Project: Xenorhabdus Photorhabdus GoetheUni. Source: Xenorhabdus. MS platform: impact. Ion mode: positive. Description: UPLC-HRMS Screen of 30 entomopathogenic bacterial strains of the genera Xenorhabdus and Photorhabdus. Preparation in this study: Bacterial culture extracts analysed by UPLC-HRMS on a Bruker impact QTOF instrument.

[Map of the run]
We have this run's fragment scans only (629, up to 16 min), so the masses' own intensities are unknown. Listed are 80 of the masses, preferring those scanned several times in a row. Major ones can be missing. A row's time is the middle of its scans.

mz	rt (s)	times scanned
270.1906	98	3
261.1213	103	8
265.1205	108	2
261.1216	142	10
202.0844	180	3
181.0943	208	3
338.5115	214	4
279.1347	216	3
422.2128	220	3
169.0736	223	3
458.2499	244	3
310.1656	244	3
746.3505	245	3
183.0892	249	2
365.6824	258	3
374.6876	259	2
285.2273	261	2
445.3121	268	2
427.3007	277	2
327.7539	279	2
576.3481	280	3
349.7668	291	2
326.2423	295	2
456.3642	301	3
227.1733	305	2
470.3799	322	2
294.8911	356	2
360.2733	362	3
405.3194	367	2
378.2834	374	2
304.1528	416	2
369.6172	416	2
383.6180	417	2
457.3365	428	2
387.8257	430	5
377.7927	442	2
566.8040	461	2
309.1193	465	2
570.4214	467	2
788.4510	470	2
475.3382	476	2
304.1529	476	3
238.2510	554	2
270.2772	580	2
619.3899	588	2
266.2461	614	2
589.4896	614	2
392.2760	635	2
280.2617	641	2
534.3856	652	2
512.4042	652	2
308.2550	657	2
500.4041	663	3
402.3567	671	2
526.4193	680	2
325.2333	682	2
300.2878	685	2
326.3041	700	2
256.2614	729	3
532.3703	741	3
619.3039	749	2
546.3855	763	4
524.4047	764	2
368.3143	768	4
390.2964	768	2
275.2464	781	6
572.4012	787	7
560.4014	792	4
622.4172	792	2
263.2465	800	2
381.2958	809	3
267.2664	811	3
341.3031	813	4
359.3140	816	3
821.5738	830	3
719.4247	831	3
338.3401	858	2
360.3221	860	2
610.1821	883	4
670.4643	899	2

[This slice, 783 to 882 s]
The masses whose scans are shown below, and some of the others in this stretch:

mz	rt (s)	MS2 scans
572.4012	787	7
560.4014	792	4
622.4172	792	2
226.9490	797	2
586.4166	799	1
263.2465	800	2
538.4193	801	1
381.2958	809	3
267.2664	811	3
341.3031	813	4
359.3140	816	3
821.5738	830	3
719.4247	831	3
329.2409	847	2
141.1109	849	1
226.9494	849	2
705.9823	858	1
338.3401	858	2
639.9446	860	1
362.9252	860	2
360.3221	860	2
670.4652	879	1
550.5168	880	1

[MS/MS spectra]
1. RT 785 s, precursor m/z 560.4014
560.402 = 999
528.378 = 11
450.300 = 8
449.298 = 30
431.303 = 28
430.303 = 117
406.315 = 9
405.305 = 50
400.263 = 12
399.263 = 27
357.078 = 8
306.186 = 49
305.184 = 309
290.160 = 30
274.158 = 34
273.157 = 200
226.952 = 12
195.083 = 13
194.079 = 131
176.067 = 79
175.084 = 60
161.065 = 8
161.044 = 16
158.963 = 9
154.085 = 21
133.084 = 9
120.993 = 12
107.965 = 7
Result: Formula candidates: C30H59NO6P+, score 0.26; C32H54N3O5+, score 0.08.

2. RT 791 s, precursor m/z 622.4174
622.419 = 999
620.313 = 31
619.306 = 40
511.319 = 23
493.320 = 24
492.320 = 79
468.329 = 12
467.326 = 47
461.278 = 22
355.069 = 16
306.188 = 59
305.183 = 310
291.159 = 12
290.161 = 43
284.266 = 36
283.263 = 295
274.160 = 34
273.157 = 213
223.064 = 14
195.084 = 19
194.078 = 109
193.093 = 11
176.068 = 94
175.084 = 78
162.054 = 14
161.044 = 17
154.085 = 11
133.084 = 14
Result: Formula candidates: C35H61NO6P+, score 0.09.

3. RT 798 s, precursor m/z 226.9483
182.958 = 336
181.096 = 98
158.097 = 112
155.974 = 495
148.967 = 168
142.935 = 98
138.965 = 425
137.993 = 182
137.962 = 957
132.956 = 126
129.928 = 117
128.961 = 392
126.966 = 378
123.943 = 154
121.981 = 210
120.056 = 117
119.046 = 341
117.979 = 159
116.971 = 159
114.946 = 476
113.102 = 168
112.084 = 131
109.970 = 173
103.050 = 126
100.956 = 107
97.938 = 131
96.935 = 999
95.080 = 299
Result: Neutral losses: CO2 to 182.958.

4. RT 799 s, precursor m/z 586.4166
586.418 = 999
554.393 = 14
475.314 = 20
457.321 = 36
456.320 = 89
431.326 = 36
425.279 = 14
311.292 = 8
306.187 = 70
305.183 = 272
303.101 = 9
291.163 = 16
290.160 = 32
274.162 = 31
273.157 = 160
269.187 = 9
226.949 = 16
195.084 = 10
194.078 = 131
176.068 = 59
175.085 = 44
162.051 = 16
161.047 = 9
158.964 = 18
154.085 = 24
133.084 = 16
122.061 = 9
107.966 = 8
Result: Formula candidates: C34H56N3O5+, score 0.09.

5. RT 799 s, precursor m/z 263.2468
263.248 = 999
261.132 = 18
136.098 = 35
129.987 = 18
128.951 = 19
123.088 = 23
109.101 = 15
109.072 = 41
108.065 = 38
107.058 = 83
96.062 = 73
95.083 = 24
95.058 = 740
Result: C17H31N2+; most likely C17H30N2 as [M+H]+. No structure assigned. A better scan would help confirm this. Estimated probability 0.77.
Assigned peaks: 263.248 C17H31N2+ precursor | 107.058 C6H7N2+ | 95.058 C5H7N2+

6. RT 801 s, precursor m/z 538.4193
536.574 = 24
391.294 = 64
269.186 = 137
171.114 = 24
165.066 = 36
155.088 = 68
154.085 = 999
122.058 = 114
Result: Formula candidates: C30H56N3O5+, score 0.13.

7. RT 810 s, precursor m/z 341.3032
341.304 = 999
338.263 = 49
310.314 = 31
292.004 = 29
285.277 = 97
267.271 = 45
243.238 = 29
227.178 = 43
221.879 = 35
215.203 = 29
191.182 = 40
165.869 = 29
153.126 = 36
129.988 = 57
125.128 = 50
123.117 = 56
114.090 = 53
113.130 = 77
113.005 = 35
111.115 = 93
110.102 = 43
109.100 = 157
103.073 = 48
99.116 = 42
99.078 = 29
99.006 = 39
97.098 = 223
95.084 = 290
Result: Ion formula C21H41O3+; adduct and structure open. Estimated probability 0.91.
Assigned peaks: 341.304 C21H41O3+ precursor | 285.277 C18H37O2+ (C3H4O lost) | 153.126 C10H17O+ | 123.117 C9H15+ | 113.130 C8H17+ | 111.115 C8H15+ | 109.100 C8H13+ | 103.073 C5H11O2+ | 99.116 C7H15+ | 99.078 C6H11O+ | 95.084 C7H11+

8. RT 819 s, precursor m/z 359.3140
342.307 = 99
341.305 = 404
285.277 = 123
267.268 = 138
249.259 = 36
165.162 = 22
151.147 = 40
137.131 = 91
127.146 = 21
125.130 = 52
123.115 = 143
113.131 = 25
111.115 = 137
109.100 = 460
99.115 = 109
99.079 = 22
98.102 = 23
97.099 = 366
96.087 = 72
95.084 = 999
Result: [M+H]+ of MG 18:0, C21H42O4. Estimated probability 0.90.
Assigned peaks: 341.305 C21H41O3+ (H2O lost) | 285.277 C18H37O2+ (C3H6O2 lost) | 267.268 C18H35O+ (C3H8O3 lost) | 151.147 C11H19+ | 137.131 C10H17+ | 125.130 C9H17+ | 123.115 C9H15+ | 111.115 C8H15+ | 109.100 C8H13+ | 99.115 C7H15+ | 97.099 C7H13+ | 95.084 C7H11+

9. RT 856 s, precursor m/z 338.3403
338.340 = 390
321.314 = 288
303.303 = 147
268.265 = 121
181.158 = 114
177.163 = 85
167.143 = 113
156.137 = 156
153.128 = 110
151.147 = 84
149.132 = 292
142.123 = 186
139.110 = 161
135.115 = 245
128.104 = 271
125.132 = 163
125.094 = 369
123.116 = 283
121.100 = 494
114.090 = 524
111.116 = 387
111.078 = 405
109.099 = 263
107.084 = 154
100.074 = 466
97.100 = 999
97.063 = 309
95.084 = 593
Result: Tentative: FA 22:1 amide (C22H43NO, [M+H]+).
Assigned peaks: 338.340 C22H44NO+ precursor | 321.314 C22H41O+ (NH3 lost) | 303.303 C22H39+ (H2O + NH3 lost) | 181.158 C12H21O+ | 177.163 C13H21+ | 167.143 C11H19O+ | 156.137 C9H18NO+ | 153.128 C10H17O+ | 149.132 C11H17+ | 142.123 C8H16NO+ | 139.110 C9H15O+ | 135.115 C10H15+ | 128.104 C7H14NO+ | 125.094 C8H13O+ | 123.116 C9H15+ | 121.100 C9H13+ | 114.090 C6H12NO+ | 111.116 C8H15+ | 109.099 C8H13+ | 107.084 C8H11+ | 100.074 C5H10NO+ | 97.100 C7H13+ | 95.084 C7H11+

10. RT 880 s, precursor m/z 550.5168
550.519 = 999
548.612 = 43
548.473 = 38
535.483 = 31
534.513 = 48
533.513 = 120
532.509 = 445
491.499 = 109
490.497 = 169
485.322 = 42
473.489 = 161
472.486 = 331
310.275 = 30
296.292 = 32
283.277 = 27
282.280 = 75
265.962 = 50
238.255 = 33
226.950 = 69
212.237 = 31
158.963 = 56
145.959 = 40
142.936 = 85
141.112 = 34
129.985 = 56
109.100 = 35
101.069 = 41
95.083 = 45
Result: C35H68NO3+; most likely C35H67NO3 as [M+H]+. No structure assigned. Estimated probability 0.73.
Assigned peaks: 550.519 C35H68NO3+ precursor | 532.509 C35H66NO2+ (H2O lost) | 490.497 C33H64NO+ (C2H4O2 lost) | 472.486 C33H62N+ (C2H6O3 lost) | 296.292 C19H38NO+ | 212.237 C14H30N+ | 109.100 C8H13+ | 95.083 C7H11+

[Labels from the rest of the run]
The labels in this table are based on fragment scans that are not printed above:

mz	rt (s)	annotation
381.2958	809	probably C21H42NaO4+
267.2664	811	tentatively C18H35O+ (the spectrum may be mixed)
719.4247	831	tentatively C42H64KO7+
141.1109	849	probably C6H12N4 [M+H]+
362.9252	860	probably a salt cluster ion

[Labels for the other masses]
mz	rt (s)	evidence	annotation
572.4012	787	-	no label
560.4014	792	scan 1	no label
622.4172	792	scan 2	no label
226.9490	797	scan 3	no label
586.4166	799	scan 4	no label
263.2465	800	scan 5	probably C17H30N2 [M+H]+
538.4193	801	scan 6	no label
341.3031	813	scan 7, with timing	probably [M+H-H2O]+ of the molecule that gives 359.3140 (MG 18:0)
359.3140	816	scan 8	MG 18:0, C21H42O4 [M+H]+
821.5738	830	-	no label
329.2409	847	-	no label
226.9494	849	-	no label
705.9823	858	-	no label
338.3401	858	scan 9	tentatively FA 22:1 amide or an isomer, C22H43NO [M+H]+, usually a lab contaminant
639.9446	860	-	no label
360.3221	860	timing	probably [M+Na]+ of the molecule that gives 338.3401 (tentatively FA 22:1 amide or an isomer), usually a lab contaminant
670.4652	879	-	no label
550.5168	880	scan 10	probably C35H67NO3 [M+H]+

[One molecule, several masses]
- At 816 s, 2 masses probably come from one molecule, MG 18:0 (C21H42O4): 359.3140 [M+H]+ and 341.3031 [M+H-H2O]+.
- At 858 s, 2 masses probably come from one molecule, tentatively FA 22:1 amide or an isomer (C22H43NO), usually a lab contaminant: 338.3401 [M+H]+ and 360.3221 [M+Na]+.